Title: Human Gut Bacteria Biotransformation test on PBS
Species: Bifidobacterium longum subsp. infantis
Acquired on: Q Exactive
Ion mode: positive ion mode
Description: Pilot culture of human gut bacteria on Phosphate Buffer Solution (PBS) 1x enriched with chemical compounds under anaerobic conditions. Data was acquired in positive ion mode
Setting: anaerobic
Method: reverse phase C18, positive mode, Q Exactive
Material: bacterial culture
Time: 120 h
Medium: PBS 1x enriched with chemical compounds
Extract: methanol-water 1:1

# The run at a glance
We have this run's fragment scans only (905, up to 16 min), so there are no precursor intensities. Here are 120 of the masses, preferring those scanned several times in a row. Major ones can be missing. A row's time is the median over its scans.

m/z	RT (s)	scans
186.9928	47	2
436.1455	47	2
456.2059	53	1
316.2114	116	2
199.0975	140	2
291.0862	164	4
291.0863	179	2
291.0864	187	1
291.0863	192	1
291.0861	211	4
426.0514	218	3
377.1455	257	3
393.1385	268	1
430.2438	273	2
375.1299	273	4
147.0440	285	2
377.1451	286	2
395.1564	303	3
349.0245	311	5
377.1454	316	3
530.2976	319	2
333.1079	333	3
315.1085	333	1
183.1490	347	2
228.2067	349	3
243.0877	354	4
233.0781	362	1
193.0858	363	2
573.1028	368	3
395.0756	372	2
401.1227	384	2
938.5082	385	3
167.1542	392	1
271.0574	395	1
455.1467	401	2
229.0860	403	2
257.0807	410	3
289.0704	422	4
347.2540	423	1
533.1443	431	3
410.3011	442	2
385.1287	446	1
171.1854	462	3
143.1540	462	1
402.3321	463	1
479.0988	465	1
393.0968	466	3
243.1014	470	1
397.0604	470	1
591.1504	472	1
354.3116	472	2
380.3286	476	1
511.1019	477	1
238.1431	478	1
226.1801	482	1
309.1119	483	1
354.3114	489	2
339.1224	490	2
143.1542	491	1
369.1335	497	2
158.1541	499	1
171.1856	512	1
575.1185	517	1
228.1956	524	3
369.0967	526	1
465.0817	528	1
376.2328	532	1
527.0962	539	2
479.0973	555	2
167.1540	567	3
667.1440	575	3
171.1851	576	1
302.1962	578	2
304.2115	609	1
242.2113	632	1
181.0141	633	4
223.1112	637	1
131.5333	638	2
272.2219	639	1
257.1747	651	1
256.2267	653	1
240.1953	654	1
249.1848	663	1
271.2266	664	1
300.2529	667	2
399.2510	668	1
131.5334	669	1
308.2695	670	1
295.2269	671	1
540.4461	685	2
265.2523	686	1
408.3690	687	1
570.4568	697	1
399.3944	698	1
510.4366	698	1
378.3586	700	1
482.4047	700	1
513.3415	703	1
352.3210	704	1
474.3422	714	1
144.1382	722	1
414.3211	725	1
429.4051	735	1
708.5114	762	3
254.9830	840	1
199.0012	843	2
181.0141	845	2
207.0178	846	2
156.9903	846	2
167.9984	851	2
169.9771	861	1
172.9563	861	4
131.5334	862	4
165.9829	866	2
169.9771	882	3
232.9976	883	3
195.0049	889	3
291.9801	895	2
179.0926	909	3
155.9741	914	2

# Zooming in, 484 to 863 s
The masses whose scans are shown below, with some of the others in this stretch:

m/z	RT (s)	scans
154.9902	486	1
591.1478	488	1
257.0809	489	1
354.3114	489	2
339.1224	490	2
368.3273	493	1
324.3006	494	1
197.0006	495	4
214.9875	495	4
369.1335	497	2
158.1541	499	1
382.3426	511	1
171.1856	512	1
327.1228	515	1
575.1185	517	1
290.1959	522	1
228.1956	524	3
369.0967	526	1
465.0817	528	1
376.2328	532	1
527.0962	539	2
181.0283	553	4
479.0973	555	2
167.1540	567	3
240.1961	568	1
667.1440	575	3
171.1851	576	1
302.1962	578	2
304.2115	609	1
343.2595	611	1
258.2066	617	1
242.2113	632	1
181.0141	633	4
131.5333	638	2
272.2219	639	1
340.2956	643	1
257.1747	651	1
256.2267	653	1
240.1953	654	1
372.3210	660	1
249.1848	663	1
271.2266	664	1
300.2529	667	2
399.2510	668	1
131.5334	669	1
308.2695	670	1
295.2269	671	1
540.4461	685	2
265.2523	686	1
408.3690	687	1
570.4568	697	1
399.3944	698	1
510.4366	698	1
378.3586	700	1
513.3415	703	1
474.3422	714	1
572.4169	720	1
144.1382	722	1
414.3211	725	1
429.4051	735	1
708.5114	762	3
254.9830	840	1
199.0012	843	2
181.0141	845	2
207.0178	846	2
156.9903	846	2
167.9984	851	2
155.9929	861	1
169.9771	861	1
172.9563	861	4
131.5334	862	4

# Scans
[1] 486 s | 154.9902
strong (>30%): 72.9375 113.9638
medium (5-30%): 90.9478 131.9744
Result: Likely inorganic or metal-containing ion. (p = 0.80)

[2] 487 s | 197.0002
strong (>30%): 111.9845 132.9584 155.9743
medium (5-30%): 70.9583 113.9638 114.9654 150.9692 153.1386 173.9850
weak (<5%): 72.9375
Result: Likely inorganic or metal-containing ion. (p = 0.80)

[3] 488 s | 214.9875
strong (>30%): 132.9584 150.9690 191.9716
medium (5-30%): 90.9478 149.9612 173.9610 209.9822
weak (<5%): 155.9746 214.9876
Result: Likely inorganic or metal-containing ion. (p = 0.80)

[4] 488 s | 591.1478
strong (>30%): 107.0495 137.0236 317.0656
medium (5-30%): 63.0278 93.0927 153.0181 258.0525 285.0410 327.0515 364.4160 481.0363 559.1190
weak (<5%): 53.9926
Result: Ion formula probably C31H27O12+. (p = 0.64).
Assigned peaks: 107.0495 C7H7O+; 137.0236 C7H5O3+; 153.0181 C7H5O4+; 258.0525 C14H10O5+•; 317.0656 C16H13O7+

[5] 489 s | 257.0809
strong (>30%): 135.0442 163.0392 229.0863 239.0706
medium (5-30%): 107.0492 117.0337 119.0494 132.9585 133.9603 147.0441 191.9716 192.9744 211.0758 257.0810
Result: C15H13O4+; most likely C15H12O4 as [M+H]+. No structure assigned. (p = 0.85).
Chance of each structure for C15H12O4 [M+H]+: 5-hydroxy-3-(4-hydroxyphenyl)-2,3-dihydrochromen-4-one, O=C1c2c(O)cccc2OCC1c1ccc(O)cc1: 7%; 2-Dehydro-O-desmethylangolensin, C=C(C(=O)c1ccc(O)cc1O)c1ccc(O)cc1: 5%; something else: 88%
Assigned peaks: 107.0492 C7H7O+; 117.0337 C8H5O+; 119.0494 C8H7O+; 135.0442 C8H7O2+; 147.0441 C9H7O2+; 163.0392 C9H7O3+ (C6H6O lost); 211.0758 C14H11O2+ (CH2O2 lost); 229.0863 C14H13O3+ (CO lost); 239.0706 C15H11O3+ (H2O lost); 257.0810 precursor

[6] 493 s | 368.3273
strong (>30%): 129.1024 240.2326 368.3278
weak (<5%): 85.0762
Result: Candidate ion formulas, none certain: C21H42N3O2+, score 0.77. Top candidate: [M+H]+ of C21H41N3O2. Assuming C21H42N3O2+: assigned product ions: 240.2326 C15H30NO+, 129.1024 C6H13N2O+, 85.0762 C4H9N2+. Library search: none.

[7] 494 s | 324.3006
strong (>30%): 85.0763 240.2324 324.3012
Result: Ion formula probably C19H38N3O+. (p = 0.72).
Assigned peaks: 85.0763 C4H9N2+; 240.2324 C15H30NO+ (C4H8N2 lost); 324.3012 precursor

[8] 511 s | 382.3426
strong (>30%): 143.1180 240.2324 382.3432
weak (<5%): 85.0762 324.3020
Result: Ion formula probably C22H44N3O2+. (p = 0.83).
Assigned peaks: 85.0762 C4H9N2+; 143.1180 C7H15N2O+; 240.2324 C15H30NO+; 324.3020 C19H38N3O+ (C3H6O lost); 382.3432 precursor

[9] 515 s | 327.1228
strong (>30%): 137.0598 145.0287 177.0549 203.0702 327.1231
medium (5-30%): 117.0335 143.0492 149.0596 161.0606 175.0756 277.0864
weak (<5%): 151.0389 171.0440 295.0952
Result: The ion is C19H19O5+. (p = 1.00).
Assigned peaks: 117.0335 C8H5O+; 137.0598 C8H9O2+; 143.0492 C10H7O+; 145.0287 C9H5O2+; 149.0596 C9H9O2+; 151.0389 C8H7O3+; 161.0606 C10H9O2+; 171.0440 C11H7O2+; 175.0756 C11H11O2+; 177.0549 C10H9O3+; 203.0702 C12H11O3+; 277.0864 C18H13O3+; 327.1231 precursor

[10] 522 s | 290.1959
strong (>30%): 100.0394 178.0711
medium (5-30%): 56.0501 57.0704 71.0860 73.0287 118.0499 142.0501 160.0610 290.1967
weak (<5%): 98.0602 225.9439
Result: C14H28NO5+; most likely C14H27NO5 as [M+H]+. No structure assigned. (p = 0.75).
Assigned peaks: 56.0501 C3H6N+; 57.0704 C4H9+; 71.0860 C5H11+; 73.0287 C3H5O2+; 98.0602 C5H8NO+; 100.0394 C4H6NO2+; 118.0499 C4H8NO3+; 142.0501 C6H8NO3+; 160.0610 C6H10NO4+; 178.0711 C6H12NO5+; 290.1967 precursor

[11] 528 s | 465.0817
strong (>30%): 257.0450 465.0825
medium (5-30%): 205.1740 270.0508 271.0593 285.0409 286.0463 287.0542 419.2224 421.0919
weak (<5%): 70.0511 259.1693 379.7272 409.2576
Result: C24H17O10+; most likely C24H16O10 as [M+H]+. No structure assigned.

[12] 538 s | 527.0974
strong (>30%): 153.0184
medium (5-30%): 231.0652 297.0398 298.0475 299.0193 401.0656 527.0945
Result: C29H19O10+; most likely C29H18O10 as [M+H]+. No structure assigned. (p = 0.85).
Assigned peaks: 153.0184 C7H5O4+; 231.0652 C13H11O4+; 297.0398 C16H9O6+; 298.0475 C16H10O6+•; 401.0656 C23H13O7+; 527.0945 precursor

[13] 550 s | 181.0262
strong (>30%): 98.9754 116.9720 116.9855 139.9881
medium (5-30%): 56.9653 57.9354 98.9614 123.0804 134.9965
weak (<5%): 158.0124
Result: Likely inorganic or metal-containing ion. (p = 0.80)

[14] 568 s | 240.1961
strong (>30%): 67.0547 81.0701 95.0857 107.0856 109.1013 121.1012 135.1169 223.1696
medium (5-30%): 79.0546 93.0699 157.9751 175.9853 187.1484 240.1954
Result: The ion is C14H26NO2+. (p = 0.99).
Assigned peaks: 67.0547 C5H7+; 79.0546 C6H7+; 81.0701 C6H9+; 93.0699 C7H9+; 95.0857 C7H11+; 107.0856 C8H11+; 109.1013 C8H13+; 121.1012 C9H13+; 135.1169 C10H15+; 187.1484 C14H19+ (2 H2O + NH3 lost); 223.1696 C14H23O2+ (NH3 lost); 240.1954 precursor

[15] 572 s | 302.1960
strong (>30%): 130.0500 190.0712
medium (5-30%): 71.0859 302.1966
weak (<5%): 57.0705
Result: C15H28NO5+; most likely C15H27NO5 as [M+H]+. No structure assigned. (p = 0.98).
Assigned peaks: 57.0705 C4H9+; 71.0859 C5H11+; 130.0500 C5H8NO3+; 190.0712 C7H12NO5+; 302.1966 precursor

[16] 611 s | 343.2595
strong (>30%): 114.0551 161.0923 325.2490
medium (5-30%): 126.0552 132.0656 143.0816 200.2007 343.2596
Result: Ion formula probably C18H35N2O4+. (p = 0.80).
Assigned peaks: 114.0551 C5H8NO2+; 126.0552 C6H8NO2+; 132.0656 C5H10NO3+; 143.0816 C6H11N2O2+; 161.0923 C6H13N2O3+; 200.2007 C12H26NO+; 325.2490 C18H33N2O3+ (H2O lost); 343.2596 precursor

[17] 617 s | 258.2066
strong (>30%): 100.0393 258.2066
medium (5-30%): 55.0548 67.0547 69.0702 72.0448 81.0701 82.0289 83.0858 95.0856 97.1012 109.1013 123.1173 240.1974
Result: The ion is C14H28NO3+. (p = 0.97).
Assigned peaks: 55.0548 C4H7+; 67.0547 C5H7+; 69.0702 C5H9+; 72.0448 C3H6NO+; 81.0701 C6H9+; 82.0289 C4H4NO+; 83.0858 C6H11+; 95.0856 C7H11+; 97.1012 C7H13+; 100.0393 C4H6NO2+; 109.1013 C8H13+; 123.1173 C9H15+; 258.2066 precursor

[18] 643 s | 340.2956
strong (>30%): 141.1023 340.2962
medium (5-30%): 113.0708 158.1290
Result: C19H38N3O2+; most likely C19H37N3O2 as [M+H]+. No structure assigned. (p = 0.83).
Assigned peaks: 113.0708 C5H9N2O+; 141.1023 C7H13N2O+; 158.1290 C7H16N3O+; 340.2962 precursor

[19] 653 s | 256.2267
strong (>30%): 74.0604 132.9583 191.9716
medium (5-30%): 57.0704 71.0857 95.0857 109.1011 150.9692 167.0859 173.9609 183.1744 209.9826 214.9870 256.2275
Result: C15H30NO2+; most likely C15H29NO2 as [M+H]+. No structure assigned. Much of the strong signal is not assigned to this ion.

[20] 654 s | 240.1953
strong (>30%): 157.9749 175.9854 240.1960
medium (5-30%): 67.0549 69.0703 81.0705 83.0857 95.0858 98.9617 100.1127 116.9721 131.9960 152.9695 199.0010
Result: Formula: undetermined. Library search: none.

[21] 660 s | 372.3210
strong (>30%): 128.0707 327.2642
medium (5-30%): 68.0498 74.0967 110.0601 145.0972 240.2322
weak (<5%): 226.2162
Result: Mass differences fit C2H7N to 327.2642. Candidate ion formulas, none certain: C20H42N3O3+, score 0.21. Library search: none.

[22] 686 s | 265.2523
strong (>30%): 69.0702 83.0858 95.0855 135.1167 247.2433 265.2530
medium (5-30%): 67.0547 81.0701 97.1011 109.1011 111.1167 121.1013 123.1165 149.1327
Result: The ion is C18H33O+. (p = 1.00). Likely class: Fatty Acyls.
Assigned peaks: 67.0547 C5H7+; 69.0702 C5H9+; 81.0701 C6H9+; 83.0858 C6H11+; 95.0855 C7H11+; 97.1011 C7H13+; 109.1011 C8H13+; 111.1167 C8H15+; 121.1013 C9H13+; 123.1165 C9H15+; 135.1167 C10H15+; 149.1327 C11H17+; 265.2530 precursor

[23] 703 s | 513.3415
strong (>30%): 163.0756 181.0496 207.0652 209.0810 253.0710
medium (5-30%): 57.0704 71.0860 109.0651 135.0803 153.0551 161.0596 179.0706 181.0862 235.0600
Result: C28H49O8+; most likely C28H48O8 as [M+H]+. No structure assigned. (p = 0.84).
Assigned peaks: 57.0704 C4H9+; 71.0860 C5H11+; 109.0651 C7H9O+; 135.0803 C9H11O+; 153.0551 C8H9O3+; 161.0596 C10H9O2+; 163.0756 C10H11O2+; 179.0706 C10H11O3+; 181.0496 C9H9O4+; 181.0862 C10H13O3+; 207.0652 C11H11O4+; 209.0810 C11H13O4+; 235.0600 C12H11O5+; 253.0710 C12H13O6+

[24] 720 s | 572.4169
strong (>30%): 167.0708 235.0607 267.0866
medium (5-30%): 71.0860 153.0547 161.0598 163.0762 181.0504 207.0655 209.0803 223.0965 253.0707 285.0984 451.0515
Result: Formula: undetermined. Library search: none.

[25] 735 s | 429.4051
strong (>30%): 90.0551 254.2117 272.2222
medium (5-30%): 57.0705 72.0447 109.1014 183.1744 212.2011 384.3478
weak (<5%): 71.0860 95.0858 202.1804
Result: Ion formula probably C25H53N2O3+. (p = 0.56).
Assigned peaks: 57.0705 C4H9+; 71.0860 C5H11+; 72.0447 C3H6NO+; 90.0551 C3H8NO2+; 95.0858 C7H11+; 109.1014 C8H13+; 183.1744 C12H23O+; 202.1804 C11H24NO2+; 212.2011 C13H26NO+; 272.2222 C15H30NO3+; 384.3478 C23H46NO3+ (C2H7N lost)

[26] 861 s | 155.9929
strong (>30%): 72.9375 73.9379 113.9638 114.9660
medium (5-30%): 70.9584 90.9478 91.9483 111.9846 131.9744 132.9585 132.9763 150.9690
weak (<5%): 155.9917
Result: Likely inorganic or metal-containing ion. (p = 0.80)

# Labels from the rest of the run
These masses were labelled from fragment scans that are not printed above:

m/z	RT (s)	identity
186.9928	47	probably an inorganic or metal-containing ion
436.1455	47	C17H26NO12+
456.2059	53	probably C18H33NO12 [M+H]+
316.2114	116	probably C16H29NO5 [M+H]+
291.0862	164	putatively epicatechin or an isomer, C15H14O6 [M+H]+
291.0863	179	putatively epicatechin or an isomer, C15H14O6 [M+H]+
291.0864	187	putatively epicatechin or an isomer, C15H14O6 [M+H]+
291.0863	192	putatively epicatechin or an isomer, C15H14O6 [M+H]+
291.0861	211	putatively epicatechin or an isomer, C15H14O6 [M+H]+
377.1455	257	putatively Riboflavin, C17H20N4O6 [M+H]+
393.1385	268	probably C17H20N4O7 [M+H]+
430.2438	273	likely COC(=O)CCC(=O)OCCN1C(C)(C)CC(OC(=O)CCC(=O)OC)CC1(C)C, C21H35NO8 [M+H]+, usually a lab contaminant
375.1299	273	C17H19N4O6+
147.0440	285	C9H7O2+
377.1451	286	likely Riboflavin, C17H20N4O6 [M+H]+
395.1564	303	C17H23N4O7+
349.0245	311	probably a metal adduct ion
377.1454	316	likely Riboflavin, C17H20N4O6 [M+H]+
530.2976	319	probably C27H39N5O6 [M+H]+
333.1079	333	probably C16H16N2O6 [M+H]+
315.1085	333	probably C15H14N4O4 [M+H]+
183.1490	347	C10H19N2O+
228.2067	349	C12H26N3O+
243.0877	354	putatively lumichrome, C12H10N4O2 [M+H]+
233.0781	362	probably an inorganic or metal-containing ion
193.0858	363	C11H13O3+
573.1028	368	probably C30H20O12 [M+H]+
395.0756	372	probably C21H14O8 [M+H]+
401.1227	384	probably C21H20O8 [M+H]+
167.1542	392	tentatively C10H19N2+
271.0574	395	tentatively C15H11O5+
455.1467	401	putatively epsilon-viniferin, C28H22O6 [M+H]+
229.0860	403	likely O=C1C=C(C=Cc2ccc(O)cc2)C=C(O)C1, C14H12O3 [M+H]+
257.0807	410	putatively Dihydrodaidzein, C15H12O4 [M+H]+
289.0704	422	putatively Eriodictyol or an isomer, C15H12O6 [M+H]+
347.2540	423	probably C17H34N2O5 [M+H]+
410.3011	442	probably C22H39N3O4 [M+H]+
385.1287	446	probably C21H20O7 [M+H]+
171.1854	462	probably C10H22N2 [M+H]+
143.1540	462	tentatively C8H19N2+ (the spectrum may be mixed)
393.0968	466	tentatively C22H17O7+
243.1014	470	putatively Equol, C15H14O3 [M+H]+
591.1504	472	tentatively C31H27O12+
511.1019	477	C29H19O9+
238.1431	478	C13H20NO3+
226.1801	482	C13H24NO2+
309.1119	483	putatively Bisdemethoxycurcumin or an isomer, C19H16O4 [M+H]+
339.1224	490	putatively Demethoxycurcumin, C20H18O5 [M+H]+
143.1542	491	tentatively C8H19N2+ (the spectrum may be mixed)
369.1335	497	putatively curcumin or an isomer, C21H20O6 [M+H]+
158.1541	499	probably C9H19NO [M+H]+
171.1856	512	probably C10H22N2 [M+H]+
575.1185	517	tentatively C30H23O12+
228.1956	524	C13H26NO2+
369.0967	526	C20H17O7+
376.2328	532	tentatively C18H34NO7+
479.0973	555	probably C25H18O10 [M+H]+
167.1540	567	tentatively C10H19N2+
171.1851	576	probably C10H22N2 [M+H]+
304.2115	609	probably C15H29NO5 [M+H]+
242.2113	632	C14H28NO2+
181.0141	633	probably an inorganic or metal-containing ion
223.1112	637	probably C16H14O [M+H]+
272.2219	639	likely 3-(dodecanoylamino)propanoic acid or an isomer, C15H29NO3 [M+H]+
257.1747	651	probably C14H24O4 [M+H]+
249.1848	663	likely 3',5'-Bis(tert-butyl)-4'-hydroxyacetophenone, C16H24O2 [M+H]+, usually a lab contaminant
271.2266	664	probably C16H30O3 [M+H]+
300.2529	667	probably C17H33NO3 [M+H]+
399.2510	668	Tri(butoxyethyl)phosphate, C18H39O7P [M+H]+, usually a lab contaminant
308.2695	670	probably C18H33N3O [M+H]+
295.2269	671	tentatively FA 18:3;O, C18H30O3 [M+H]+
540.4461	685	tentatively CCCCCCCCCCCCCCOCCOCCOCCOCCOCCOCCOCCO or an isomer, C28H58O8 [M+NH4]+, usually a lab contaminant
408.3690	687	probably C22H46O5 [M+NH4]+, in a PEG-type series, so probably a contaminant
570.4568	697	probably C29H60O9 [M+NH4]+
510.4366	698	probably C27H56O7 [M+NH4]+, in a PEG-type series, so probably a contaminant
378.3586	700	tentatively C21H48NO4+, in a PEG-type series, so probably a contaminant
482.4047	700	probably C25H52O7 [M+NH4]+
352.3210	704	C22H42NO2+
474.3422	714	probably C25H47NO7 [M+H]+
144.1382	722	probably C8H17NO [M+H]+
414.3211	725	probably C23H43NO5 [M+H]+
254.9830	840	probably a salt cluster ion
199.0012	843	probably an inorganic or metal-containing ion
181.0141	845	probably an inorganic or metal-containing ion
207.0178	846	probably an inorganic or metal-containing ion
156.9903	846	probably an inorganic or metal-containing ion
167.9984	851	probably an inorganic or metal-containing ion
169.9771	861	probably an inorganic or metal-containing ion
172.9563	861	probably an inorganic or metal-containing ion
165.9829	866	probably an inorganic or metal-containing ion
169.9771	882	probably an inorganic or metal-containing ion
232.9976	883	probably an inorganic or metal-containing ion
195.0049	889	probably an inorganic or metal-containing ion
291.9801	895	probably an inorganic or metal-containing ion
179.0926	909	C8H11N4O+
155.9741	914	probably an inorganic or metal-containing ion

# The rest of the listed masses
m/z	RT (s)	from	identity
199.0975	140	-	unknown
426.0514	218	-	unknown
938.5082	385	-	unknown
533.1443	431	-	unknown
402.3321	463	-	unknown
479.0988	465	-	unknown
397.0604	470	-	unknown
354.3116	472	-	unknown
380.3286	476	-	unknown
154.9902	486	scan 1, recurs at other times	probably an inorganic or metal-containing ion (perhaps background, or a peak's tail)
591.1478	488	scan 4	tentatively C31H27O12+
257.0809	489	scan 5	probably C15H12O4 [M+H]+
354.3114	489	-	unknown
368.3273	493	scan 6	unknown
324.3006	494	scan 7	tentatively C19H38N3O+
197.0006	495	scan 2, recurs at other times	probably an inorganic or metal-containing ion (perhaps background, or a peak's tail)
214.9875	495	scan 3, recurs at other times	probably an inorganic or metal-containing ion (perhaps background, or a peak's tail)
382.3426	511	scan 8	tentatively C22H44N3O2+
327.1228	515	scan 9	C19H19O5+
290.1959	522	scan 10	probably C14H27NO5 [M+H]+
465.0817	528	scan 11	probably C24H16O10 [M+H]+
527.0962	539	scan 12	probably C29H18O10 [M+H]+
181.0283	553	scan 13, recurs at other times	probably an inorganic or metal-containing ion (perhaps background, or a peak's tail)
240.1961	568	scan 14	C14H26NO2+
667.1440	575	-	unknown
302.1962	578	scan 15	probably C15H27NO5 [M+H]+
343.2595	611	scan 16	tentatively C18H35N2O4+
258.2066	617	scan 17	C14H28NO3+
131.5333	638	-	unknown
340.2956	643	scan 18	probably C19H37N3O2 [M+H]+
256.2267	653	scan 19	probably C15H29NO2 [M+H]+ (the spectrum may be mixed)
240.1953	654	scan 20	unknown
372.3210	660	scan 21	unknown
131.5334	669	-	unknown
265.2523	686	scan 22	C18H33O+
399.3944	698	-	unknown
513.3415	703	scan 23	probably C28H48O8 [M+H]+
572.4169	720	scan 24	unknown
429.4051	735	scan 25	tentatively C25H53N2O3+
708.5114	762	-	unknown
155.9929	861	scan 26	probably an inorganic or metal-containing ion
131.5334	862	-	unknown